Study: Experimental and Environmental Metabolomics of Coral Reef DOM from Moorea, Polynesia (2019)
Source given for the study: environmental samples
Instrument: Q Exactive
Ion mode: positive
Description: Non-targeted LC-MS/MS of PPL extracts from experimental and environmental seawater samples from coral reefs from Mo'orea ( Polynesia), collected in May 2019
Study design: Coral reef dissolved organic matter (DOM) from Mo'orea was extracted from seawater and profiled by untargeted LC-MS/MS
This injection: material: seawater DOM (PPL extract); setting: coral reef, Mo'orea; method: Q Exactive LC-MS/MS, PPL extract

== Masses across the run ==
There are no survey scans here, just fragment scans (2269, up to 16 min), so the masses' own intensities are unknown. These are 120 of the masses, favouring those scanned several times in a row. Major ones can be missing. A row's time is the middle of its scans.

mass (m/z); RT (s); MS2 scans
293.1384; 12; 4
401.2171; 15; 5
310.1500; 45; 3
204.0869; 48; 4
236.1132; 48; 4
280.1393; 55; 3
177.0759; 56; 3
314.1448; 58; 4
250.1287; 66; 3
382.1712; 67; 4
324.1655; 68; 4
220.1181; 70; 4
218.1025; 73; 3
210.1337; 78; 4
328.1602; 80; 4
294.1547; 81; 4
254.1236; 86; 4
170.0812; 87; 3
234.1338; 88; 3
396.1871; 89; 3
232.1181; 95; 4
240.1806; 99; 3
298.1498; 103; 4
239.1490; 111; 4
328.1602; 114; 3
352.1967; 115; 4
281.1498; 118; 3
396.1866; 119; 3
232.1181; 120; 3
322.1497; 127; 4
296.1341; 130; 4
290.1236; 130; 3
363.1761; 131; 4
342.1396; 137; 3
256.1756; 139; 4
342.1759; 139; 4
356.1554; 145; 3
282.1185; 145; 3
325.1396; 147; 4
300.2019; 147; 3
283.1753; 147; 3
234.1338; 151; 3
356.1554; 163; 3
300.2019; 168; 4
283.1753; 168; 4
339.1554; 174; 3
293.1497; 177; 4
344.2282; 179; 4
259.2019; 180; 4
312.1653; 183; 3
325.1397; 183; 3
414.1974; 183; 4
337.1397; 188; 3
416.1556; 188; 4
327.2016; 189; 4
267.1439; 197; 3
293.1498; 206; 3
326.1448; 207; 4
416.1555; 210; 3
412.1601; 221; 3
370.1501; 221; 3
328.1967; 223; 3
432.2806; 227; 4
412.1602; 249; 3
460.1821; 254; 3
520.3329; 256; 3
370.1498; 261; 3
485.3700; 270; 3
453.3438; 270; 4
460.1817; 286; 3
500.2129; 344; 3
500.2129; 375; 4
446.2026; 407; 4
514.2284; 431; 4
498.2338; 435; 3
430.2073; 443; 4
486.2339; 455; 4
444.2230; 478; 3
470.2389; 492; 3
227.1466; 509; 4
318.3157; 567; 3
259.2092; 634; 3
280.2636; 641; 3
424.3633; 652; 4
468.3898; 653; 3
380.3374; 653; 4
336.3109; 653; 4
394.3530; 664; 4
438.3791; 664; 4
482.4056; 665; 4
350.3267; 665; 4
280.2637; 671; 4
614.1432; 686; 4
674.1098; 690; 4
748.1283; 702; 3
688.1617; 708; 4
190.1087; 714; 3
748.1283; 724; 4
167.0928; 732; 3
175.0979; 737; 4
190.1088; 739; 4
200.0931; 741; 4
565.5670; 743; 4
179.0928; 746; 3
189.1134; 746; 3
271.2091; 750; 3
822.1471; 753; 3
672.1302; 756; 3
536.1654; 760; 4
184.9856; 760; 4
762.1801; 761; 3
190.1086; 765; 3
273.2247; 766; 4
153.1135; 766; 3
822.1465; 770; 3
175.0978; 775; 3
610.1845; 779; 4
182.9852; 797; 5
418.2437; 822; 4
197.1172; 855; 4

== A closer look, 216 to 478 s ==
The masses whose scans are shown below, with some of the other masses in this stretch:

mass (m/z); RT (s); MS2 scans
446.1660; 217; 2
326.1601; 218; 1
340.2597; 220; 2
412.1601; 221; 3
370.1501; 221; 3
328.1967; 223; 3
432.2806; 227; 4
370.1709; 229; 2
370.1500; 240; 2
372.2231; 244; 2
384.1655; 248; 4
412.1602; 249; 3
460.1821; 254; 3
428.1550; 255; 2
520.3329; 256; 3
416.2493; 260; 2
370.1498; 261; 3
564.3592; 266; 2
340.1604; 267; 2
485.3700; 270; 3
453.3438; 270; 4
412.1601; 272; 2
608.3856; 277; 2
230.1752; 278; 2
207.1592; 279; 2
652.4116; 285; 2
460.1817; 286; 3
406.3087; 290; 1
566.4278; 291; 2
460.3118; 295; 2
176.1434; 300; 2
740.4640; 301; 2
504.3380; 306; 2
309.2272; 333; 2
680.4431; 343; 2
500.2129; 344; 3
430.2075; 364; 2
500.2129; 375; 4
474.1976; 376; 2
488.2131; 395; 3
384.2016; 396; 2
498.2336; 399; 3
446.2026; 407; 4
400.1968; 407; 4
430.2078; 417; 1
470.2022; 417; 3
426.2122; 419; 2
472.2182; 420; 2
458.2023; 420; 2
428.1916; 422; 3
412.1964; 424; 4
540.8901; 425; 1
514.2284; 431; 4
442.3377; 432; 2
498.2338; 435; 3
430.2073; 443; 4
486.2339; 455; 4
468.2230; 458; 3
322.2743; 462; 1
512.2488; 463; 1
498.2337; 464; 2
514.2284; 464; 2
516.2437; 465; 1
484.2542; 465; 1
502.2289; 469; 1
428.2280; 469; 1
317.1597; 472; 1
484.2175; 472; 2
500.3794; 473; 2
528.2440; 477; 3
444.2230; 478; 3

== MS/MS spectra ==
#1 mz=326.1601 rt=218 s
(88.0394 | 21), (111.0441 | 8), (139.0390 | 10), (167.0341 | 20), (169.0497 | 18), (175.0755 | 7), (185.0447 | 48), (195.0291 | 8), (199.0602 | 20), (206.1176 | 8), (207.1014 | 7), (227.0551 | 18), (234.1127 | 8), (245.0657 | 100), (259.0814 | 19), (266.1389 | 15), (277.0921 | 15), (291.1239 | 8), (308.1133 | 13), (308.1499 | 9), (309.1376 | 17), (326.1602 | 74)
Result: Ion formula probably C16H24NO6+.

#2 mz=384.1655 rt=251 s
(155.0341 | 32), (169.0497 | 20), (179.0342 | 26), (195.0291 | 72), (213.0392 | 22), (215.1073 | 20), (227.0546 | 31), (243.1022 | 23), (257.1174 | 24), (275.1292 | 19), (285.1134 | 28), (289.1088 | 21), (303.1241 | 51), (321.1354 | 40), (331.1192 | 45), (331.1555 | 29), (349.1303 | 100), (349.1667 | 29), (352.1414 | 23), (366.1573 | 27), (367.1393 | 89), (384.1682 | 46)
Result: Ion C18H26NO8+, likely [M+NH4]+ of C18H22O8; structure open.

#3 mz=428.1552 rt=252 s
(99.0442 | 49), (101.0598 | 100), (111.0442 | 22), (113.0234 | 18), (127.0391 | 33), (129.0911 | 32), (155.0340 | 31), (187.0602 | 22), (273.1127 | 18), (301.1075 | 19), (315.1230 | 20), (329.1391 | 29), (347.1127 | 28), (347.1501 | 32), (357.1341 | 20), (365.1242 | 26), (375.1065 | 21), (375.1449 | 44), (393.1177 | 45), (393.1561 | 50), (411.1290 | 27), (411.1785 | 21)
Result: Ion C19H26NO10+, likely [M+NH4]+ of C19H22O10; structure open. Estimated probability 0.86.
Peak assignments: 411.1290 = C19H23O10+ (NH3 lost) | 393.1177 = C19H21O9+ (H2O + NH3 lost) | 365.1242 = C18H21O8+ (CH5NO2 lost) | 347.1127 = C18H19O7+ | 315.1230 = C18H19O5+ | 301.1075 = C17H17O5+ | 273.1127 = C16H17O4+ (C3H9NO6 lost) | 187.0602 = C8H11O5+ | 155.0340 = C7H7O4+ | 129.0911 = C7H13O2+ | 127.0391 = C6H7O3+ | 113.0234 = C5H5O3+ | 111.0442 = C6H7O2+ | 101.0598 = C5H9O2+ | 99.0442 = C5H7O2+

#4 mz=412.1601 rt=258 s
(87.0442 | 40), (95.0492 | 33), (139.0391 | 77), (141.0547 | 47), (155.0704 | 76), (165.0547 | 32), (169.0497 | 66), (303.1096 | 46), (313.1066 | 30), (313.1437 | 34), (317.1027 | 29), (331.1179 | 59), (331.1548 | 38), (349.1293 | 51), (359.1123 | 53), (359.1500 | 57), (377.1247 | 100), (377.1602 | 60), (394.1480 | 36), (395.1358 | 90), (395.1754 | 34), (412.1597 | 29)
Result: Ion formula C19H26NO9+; adduct and structure open. Estimated probability 0.95.
Peak assignments: 412.1597 = precursor | 359.1123 = C19H19O7+ (2 H2O + NH3 lost) | 349.1293 = C18H21O7+ (CH5NO2 lost) | 331.1179 = C18H19O6+ | 317.1027 = C17H17O6+ | 313.1066 = C18H17O5+ | 303.1096 = C16H17NO5+• | 169.0497 = C8H9O4+ | 165.0547 = C9H9O3+ | 155.0704 = C8H11O3+ | 141.0547 = C7H9O3+ | 139.0391 = C7H7O3+ | 95.0492 = C6H7O+ | 87.0442 = C4H7O2+

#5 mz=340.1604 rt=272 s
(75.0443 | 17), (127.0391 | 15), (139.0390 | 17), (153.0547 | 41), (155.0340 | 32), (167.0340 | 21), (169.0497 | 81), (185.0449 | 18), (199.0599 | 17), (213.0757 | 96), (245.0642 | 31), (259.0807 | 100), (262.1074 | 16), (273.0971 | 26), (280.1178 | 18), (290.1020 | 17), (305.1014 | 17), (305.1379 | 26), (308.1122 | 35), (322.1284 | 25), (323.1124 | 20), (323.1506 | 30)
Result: Ion C13H26NO9+, likely [M+NH4]+ of C13H22O9; structure open. Estimated probability 0.84.
Peak assignments: 273.0971 = C12H17O7+ | 259.0807 = C11H15O7+ | 213.0757 = C10H13O5+ | 185.0449 = C8H9O5+ | 169.0497 = C8H9O4+ | 167.0340 = C8H7O4+ | 155.0340 = C7H7O4+ | 153.0547 = C8H9O3+ | 139.0390 = C7H7O3+ | 127.0391 = C6H7O3+ | 75.0443 = C3H7O2+

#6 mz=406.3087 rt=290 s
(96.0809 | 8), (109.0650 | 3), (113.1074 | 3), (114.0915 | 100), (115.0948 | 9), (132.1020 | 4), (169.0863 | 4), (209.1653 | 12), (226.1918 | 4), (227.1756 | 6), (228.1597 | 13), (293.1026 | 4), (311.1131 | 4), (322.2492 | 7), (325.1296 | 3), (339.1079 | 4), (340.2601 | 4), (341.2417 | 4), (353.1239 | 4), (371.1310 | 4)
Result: Fragments with one fitting formula: 114.0915 C6H12NO+, 96.0809 C6H10N+. Candidate ion formulas, none certain: C21H45NO4P+ 0.23.

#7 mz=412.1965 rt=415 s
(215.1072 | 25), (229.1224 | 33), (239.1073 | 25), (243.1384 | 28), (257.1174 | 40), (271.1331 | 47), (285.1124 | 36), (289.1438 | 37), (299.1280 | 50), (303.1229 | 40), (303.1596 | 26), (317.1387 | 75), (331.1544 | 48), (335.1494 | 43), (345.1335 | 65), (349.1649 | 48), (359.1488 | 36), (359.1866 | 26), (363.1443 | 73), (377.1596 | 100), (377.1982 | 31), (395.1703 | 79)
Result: Ion C20H30NO8+, likely [M+NH4]+ of C20H26O8; structure open. Estimated probability 1.00.
Peak assignments: 395.1703 = C20H27O8+ (NH3 lost) | 377.1596 = C20H25O7+ (H2O + NH3 lost) | 363.1443 = C19H23O7+ | 359.1488 = C20H23O6+ (2 H2O + NH3 lost) | 349.1649 = C19H25O6+ (CH5NO2 lost) | 345.1335 = C19H21O6+ | 335.1494 = C18H23O6+ (C2H7NO2 lost) | 331.1544 = C19H23O5+ | 317.1387 = C18H21O5+ | 303.1596 = C18H23O4+ (C2H7NO4 lost) | 303.1229 = C17H19O5+ | 299.1280 = C18H19O4+ | 289.1438 = C17H21O4+ (C3H9NO4 lost) | 285.1124 = C17H17O4+ | 271.1331 = C17H19O3+ | 243.1384 = C16H19O2+ (C4H11NO6 lost) | 229.1224 = C15H17O2+ (C5H13NO6 lost) | 215.1072 = C14H15O2+ (C6H15NO6 lost)

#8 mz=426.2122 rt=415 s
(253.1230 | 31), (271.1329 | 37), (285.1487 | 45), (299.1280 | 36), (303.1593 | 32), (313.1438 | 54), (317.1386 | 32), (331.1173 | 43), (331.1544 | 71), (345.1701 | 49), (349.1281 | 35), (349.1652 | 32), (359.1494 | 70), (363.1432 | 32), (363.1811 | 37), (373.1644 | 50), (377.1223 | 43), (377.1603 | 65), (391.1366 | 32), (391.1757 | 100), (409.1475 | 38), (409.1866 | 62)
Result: Ion C21H32NO8+, likely [M+NH4]+ of C21H28O8; structure open. Estimated probability 0.98.
Peak assignments: 409.1866 = C21H29O8+ (NH3 lost) | 391.1757 = C21H27O7+ (H2O + NH3 lost) | 377.1603 = C20H25O7+ | 373.1644 = C21H25O6+ (2 H2O + NH3 lost) | 363.1811 = C20H27O6+ (CH5NO2 lost) | 363.1432 = C19H23O7+ | 359.1494 = C20H23O6+ | 349.1652 = C19H25O6+ (C2H7NO2 lost) | 349.1281 = C18H21O7+ | 345.1701 = C20H25O5+ | 331.1544 = C19H23O5+ | 331.1173 = C18H19O6+ | 317.1386 = C18H21O5+ | 313.1438 = C19H21O4+ | 303.1593 = C18H23O4+ (C3H9NO4 lost) | 299.1280 = C18H19O4+ | 285.1487 = C18H21O3+

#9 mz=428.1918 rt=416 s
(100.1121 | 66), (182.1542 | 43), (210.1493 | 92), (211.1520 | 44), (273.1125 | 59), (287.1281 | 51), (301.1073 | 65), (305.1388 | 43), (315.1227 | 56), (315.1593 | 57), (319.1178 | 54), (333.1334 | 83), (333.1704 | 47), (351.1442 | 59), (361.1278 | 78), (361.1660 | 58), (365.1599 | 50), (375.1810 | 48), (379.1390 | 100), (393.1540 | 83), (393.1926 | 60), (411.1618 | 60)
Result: Ion formula C20H30NO9+; adduct and structure open. Estimated probability 0.99.
Peak assignments: 393.1540 = C20H25O8+ (H2O + NH3 lost) | 379.1390 = C19H23O8+ | 365.1599 = C19H25O7+ (CH5NO2 lost) | 361.1278 = C19H21O7+ | 351.1442 = C18H23O7+ (C2H7NO2 lost) | 333.1704 = C19H25O5+ (CH5NO4 lost) | 333.1334 = C18H21O6+ | 319.1178 = C17H19O6+ | 315.1593 = C19H23O4+ | 315.1227 = C18H19O5+ | 305.1388 = C17H21O5+ (C3H9NO4 lost) | 301.1073 = C17H17O5+ | 287.1281 = C17H19O4+ | 210.1493 = C12H20NO2+ | 182.1542 = C11H20NO+

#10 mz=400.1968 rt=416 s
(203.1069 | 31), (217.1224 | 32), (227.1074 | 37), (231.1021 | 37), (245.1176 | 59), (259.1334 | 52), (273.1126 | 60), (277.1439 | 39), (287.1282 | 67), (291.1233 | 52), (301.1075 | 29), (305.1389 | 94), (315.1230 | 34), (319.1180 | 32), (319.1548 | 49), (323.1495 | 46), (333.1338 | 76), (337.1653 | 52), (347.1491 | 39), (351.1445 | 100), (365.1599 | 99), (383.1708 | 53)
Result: Ion C19H30NO8+, likely [M+NH4]+ of C19H26O8; structure open. Estimated probability 0.98.
Peak assignments: 383.1708 = C19H27O8+ (NH3 lost) | 365.1599 = C19H25O7+ (H2O + NH3 lost) | 351.1445 = C18H23O7+ | 347.1491 = C19H23O6+ (2 H2O + NH3 lost) | 337.1653 = C18H25O6+ (CH5NO2 lost) | 333.1338 = C18H21O6+ | 323.1495 = C17H23O6+ (C2H7NO2 lost) | 319.1548 = C18H23O5+ | 319.1180 = C17H19O6+ | 315.1230 = C18H19O5+ | 305.1389 = C17H21O5+ | 301.1075 = C17H17O5+ | 291.1233 = C16H19O5+ | 287.1282 = C17H19O4+ | 277.1439 = C16H21O4+ (C3H9NO4 lost) | 273.1126 = C16H17O4+ | 259.1334 = C16H19O3+ | 217.1224 = C14H17O2+ (C5H13NO6 lost) | 203.1069 = C13H15O2+ (C6H15NO6 lost)

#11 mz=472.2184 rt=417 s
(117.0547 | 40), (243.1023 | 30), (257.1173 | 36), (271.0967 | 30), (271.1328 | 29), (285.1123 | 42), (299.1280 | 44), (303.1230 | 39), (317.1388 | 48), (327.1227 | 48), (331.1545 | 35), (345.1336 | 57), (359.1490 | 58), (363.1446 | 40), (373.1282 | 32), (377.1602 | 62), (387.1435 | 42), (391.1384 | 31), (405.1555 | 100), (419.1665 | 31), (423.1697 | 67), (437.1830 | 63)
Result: Ion C22H34NO10+, likely [M+NH4]+ of C22H30O10; structure open. Estimated probability 0.97.
Peak assignments: 405.1555 = C21H25O8+ | 391.1384 = C20H23O8+ | 387.1435 = C21H23O7+ | 377.1602 = C20H25O7+ | 373.1282 = C20H21O7+ | 363.1446 = C19H23O7+ | 359.1490 = C20H23O6+ | 345.1336 = C19H21O6+ | 331.1545 = C19H23O5+ | 327.1227 = C19H19O5+ | 257.1173 = C16H17O3+ | 243.1023 = C15H15O3+ | 117.0547 = C5H9O3+

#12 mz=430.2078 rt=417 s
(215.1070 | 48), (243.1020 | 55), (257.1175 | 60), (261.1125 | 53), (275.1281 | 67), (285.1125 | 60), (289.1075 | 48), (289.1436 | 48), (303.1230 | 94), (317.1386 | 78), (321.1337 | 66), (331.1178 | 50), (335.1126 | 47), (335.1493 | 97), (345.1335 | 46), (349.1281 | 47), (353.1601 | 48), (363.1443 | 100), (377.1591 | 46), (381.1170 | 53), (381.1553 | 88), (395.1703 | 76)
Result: Ion C20H32NO9+, likely [M+NH4]+ of C20H28O9; structure open. Estimated probability 0.99.
Peak assignments: 395.1703 = C20H27O8+ (H2O + NH3 lost) | 381.1553 = C19H25O8+ | 377.1591 = C20H25O7+ (2 H2O + NH3 lost) | 363.1443 = C19H23O7+ | 353.1601 = C18H25O7+ (C2H7NO2 lost) | 349.1281 = C18H21O7+ | 345.1335 = C19H21O6+ | 335.1493 = C18H23O6+ | 335.1126 = C17H19O7+ | 331.1178 = C18H19O6+ | 321.1337 = C17H21O6+ | 317.1386 = C18H21O5+ | 303.1230 = C17H19O5+ | 289.1436 = C17H21O4+ | 285.1125 = C17H17O4+ | 215.1070 = C14H15O2+

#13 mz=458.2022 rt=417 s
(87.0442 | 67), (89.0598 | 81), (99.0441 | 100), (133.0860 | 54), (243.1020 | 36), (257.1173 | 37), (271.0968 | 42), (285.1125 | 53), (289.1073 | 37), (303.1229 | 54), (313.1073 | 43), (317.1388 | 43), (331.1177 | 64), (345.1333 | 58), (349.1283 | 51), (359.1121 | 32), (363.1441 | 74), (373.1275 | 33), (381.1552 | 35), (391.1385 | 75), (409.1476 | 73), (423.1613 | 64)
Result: Ion C21H32NO10+, likely [M+NH4]+ of C21H28O10; structure open. Estimated probability 0.95.
Peak assignments: 391.1385 = C20H23O8+ | 381.1552 = C19H25O8+ (C2H7NO2 lost) | 373.1275 = C20H21O7+ | 363.1441 = C19H23O7+ | 359.1121 = C19H19O7+ | 349.1283 = C18H21O7+ | 345.1333 = C19H21O6+ | 331.1177 = C18H19O6+ | 317.1388 = C18H21O5+ | 313.1073 = C18H17O5+ | 243.1020 = C15H15O3+ | 133.0860 = C6H13O3+ | 99.0441 = C5H7O2+ | 89.0598 = C4H9O2+ | 87.0442 = C4H7O2+

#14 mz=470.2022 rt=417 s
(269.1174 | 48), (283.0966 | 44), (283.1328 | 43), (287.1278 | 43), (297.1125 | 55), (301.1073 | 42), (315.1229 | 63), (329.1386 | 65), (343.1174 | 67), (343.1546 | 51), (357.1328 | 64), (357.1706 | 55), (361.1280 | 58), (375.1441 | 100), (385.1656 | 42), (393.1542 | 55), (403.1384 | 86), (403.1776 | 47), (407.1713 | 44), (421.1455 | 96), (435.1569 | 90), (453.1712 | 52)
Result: Ion C22H32NO10+, likely [M+NH4]+ of C22H28O10; structure open. Estimated probability 0.96.
Peak assignments: 407.1713 = C21H27O8+ (CH5NO2 lost) | 403.1384 = C21H23O8+ | 393.1542 = C20H25O8+ (C2H7NO2 lost) | 375.1441 = C20H23O7+ | 361.1280 = C19H21O7+ | 357.1706 = C21H25O5+ | 357.1328 = C20H21O6+ | 343.1546 = C20H23O5+ | 343.1174 = C19H19O6+ | 329.1386 = C19H21O5+ | 287.1278 = C17H19O4+ (C5H13NO6 lost)

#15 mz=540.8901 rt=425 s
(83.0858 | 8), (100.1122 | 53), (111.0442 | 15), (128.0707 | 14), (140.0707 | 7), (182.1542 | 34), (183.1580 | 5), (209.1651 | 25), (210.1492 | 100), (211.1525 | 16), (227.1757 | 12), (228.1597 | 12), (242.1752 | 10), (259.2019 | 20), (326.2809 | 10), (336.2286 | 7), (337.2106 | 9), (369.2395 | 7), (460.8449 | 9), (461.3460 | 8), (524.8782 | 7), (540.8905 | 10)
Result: Fragments with one fitting formula: 140.0707 C7H10NO2+, 128.0707 C6H10NO2+, 111.0442 C6H7O2+, 100.1122 C6H14N+, 83.0858 C6H11+.

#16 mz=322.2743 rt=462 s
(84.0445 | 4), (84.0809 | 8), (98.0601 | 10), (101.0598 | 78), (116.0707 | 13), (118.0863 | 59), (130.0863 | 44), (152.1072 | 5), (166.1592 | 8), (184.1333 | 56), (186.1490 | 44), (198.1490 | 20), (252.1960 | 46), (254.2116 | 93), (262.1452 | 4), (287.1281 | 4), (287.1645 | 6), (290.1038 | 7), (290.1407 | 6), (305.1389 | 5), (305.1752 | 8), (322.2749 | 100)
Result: Ion C20H36NO2+, likely [M+H]+ of C20H35NO2; structure open. Estimated probability 0.89.
Peak assignments: 322.2749 = precursor | 254.2116 = C15H28NO2+ (C5H8 lost) | 252.1960 = C15H26NO2+ (C5H10 lost) | 198.1490 = C11H20NO2+ (C9H16 lost) | 186.1490 = C10H20NO2+ (C10H16 lost) | 184.1333 = C10H18NO2+ (C10H18 lost) | 166.1592 = C11H20N+ (C9H16O2 lost) | 152.1072 = C9H14NO+ (C11H22O lost) | 130.0863 = C6H12NO2+ (C14H24 lost) | 118.0863 = C5H12NO2+ | 116.0707 = C5H10NO2+ | 101.0598 = C5H9O2+ | 98.0601 = C5H8NO+ | 84.0809 = C5H10N+ | 84.0445 = C4H6NO+

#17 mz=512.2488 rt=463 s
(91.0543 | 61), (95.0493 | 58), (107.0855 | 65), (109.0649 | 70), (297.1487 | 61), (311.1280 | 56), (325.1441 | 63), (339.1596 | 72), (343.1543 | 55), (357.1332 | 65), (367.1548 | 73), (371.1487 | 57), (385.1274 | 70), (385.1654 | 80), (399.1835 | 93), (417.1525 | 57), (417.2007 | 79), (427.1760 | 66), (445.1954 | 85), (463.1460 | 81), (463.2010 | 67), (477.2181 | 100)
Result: Ion formula C25H38NO10+; adduct and structure open. A better scan would help confirm this.

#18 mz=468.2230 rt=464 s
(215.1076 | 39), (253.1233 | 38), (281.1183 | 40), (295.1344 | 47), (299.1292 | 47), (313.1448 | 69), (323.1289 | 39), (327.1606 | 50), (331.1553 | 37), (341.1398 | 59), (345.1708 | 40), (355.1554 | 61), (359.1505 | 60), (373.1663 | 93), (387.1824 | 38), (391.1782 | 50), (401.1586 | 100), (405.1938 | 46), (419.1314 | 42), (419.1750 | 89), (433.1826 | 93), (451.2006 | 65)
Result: Ion C23H34NO9+, likely [M+NH4]+ of C23H30O9; structure open.

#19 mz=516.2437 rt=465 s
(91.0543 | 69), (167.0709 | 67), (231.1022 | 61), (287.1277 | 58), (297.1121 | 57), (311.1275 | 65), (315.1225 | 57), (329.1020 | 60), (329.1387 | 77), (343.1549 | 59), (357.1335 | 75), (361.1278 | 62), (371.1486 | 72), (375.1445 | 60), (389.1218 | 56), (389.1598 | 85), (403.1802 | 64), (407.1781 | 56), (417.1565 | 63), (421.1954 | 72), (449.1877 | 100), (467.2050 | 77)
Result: Ion formula probably C24H38NO11+. This ion alone may not settle the call.

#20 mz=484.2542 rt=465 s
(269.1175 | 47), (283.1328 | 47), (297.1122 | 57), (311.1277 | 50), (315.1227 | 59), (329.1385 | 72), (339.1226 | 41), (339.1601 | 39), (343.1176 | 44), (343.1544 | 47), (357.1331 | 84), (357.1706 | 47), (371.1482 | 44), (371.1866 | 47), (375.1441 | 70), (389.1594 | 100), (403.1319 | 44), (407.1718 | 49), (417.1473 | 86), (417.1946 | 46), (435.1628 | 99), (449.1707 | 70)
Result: Ion formula C24H38NO9+; adduct and structure open. A better scan would help confirm this. Much of the strong signal is not assigned to this ion.

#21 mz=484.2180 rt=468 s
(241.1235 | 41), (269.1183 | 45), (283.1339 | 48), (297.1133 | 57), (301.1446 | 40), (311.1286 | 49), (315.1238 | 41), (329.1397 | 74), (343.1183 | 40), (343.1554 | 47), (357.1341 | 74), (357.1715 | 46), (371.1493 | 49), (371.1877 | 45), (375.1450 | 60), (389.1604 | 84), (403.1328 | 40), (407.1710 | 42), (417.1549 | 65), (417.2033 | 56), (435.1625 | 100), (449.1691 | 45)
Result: Ion formula C23H34NO10+; adduct and structure open. A better scan would help confirm this.

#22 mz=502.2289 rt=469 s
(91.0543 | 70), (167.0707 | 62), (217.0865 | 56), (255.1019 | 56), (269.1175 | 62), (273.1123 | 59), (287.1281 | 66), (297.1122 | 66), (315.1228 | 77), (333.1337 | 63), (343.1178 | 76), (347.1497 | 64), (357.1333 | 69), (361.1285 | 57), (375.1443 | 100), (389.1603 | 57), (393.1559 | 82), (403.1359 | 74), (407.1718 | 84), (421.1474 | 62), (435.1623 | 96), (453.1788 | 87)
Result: Reads as calcium adduct ion (CaC18H39N4O8Na+). Estimated probability 0.50.

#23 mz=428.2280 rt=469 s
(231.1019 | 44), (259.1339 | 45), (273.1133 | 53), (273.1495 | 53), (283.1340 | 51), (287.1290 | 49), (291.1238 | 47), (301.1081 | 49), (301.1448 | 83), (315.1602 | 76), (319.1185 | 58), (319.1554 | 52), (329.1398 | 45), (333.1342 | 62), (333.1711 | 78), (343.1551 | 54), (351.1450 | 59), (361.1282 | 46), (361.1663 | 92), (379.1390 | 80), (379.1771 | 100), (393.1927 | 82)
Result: Ion C21H34NO8+, likely [M+NH4]+ of C21H30O8; structure open.

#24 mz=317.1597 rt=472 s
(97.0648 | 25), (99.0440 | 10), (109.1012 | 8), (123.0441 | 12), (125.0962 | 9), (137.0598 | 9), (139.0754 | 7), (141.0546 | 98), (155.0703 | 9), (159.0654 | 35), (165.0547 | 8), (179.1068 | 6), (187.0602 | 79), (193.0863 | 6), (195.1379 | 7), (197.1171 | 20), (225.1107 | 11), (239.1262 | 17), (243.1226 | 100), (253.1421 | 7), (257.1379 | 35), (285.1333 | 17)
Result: Ion C15H25O7+, likely [M+H]+ of C15H24O7; structure open. Estimated probability 0.90.
Peak assignments: 285.1333 = C14H21O6+ (CH4O lost) | 257.1379 = C13H21O5+ (C2H4O2 lost) | 243.1226 = C12H19O5+ (C3H6O2 lost) | 197.1171 = C11H17O3+ (C4H8O4 lost) | 195.1379 = C12H19O2+ (C3H6O5 lost) | 187.0602 = C8H11O5+ (C7H14O2 lost) | 179.1068 = C11H15O2+ (C4H10O5 lost) | 165.0547 = C9H9O3+ | 159.0654 = C7H11O4+ (C8H14O3 lost) | 155.0703 = C8H11O3+ (C7H14O4 lost) | 141.0546 = C7H9O3+ (C8H16O4 lost) | 139.0754 = C8H11O2+ (C7H14O5 lost) | 137.0598 = C8H9O2+ (C7H16O5 lost) | 125.0962 = C8H13O+ (C7H12O6 lost) | 123.0441 = C7H7O2+ (C8H18O5 lost) | 109.1012 = C8H13+ | 99.0440 = C5H7O2+ | 97.0648 = C6H9O+

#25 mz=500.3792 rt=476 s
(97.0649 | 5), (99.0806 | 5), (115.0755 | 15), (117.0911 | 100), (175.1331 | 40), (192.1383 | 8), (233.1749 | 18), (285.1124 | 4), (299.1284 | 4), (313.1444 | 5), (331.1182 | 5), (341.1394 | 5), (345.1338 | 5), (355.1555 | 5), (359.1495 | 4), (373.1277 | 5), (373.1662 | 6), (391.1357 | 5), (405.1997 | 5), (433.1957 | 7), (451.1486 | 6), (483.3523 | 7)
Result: [M+NH4]+ of C24H50O9; probably PPG (8), CC(O)COC(C)COC(C)COC(C)COC(C)COC(C)COC(C)COC(C)CO or a near isomer. Estimated probability 0.76.
Chance of each structure for C24H50O9 [M+NH4]+: PPG (8), CC(O)COC(C)COC(C)COC(C)COC(C)COC(C)COC(C)COC(C)CO (20%) | not listed (80%)
Peak assignments: 483.3523 = C24H51O9+ (NH3 lost) | 233.1749 = C12H25O4+ | 192.1383 = C12H18NO+ | 175.1331 = C9H19O3+ | 117.0911 = C6H13O2+ | 115.0755 = C6H11O2+ | 99.0806 = C6H11O+ | 97.0649 = C6H9O+

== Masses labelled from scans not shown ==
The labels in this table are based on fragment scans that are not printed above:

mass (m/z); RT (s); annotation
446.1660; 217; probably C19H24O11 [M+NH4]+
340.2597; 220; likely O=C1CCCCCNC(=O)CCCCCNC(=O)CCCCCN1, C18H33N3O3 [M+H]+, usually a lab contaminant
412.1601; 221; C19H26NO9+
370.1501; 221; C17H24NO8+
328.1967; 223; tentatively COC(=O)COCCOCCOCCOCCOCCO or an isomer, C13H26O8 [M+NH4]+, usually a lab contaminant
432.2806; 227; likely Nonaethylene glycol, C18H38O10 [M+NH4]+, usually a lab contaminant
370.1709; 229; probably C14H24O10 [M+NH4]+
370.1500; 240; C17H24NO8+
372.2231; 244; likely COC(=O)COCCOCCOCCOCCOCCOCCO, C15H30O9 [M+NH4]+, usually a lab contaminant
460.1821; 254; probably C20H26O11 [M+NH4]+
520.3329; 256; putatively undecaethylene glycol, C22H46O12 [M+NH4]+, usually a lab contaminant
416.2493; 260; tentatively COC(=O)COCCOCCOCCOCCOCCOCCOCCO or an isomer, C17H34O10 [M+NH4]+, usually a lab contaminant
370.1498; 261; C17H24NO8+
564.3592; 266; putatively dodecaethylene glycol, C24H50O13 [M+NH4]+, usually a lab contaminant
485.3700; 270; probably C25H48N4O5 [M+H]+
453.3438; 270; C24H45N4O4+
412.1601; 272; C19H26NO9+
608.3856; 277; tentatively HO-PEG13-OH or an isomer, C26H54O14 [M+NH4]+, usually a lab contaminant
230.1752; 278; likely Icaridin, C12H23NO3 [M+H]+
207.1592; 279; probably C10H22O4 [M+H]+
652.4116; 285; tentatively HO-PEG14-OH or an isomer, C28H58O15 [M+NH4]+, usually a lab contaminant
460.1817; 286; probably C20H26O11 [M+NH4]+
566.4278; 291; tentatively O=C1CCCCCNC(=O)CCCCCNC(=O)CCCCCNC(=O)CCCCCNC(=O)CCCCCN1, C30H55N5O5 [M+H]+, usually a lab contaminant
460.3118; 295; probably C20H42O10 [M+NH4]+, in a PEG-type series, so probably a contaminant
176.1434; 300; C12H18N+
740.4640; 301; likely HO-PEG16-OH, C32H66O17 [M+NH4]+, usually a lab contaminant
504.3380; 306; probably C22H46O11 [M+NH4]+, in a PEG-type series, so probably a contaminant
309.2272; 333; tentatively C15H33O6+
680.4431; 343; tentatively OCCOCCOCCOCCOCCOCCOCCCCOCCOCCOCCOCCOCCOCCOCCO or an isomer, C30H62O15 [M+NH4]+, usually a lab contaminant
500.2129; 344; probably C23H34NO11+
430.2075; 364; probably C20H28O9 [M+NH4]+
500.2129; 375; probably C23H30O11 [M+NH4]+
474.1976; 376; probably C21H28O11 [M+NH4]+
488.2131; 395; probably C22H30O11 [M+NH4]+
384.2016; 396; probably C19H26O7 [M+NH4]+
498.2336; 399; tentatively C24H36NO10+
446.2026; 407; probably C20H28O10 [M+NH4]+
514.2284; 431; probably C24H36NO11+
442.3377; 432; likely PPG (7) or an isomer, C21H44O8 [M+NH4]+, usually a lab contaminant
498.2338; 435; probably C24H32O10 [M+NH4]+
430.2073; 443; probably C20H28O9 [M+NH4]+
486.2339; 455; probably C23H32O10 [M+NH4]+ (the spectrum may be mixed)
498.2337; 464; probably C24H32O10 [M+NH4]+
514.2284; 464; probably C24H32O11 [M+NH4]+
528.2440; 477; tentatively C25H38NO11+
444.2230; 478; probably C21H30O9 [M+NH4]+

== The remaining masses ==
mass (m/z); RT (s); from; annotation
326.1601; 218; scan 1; tentatively C16H24NO6+
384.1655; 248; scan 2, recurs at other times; probably C18H22O8 [M+NH4]+ (perhaps background, or a peak's tail)
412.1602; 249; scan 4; C19H26NO9+
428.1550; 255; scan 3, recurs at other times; probably C19H22O10 [M+NH4]+ (perhaps background, or a peak's tail)
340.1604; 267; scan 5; probably C13H22O9 [M+NH4]+
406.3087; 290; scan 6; unknown
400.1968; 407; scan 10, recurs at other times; probably C19H26O8 [M+NH4]+ (perhaps background, or a peak's tail)
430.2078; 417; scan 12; probably C20H28O9 [M+NH4]+
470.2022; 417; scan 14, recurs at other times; probably C22H28O10 [M+NH4]+ (perhaps background, or a peak's tail)
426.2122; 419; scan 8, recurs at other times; probably C21H28O8 [M+NH4]+ (perhaps background, or a peak's tail)
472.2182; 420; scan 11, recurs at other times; probably C22H30O10 [M+NH4]+ (perhaps background, or a peak's tail)
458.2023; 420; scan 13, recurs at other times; probably C21H28O10 [M+NH4]+ (perhaps background, or a peak's tail)
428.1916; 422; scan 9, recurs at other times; C20H30NO9+ (perhaps background, or a peak's tail)
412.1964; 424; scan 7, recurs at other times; probably C20H26O8 [M+NH4]+ (perhaps background, or a peak's tail)
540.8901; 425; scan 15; unknown
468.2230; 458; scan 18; probably C23H30O9 [M+NH4]+
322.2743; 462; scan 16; probably C20H35NO2 [M+H]+
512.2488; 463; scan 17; probably C25H38NO10+
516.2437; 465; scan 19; tentatively C24H38NO11+
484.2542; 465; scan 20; probably C24H38NO9+ (the spectrum may be mixed)
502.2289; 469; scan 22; probably a calcium adduct ion
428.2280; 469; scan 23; probably C21H30O8 [M+NH4]+
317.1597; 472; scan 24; probably C15H24O7 [M+H]+
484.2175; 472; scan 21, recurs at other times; probably C23H34NO10+ (perhaps background, or a peak's tail)
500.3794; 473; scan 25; likely PPG (8) or an isomer, C24H50O9 [M+NH4]+, usually a lab contaminant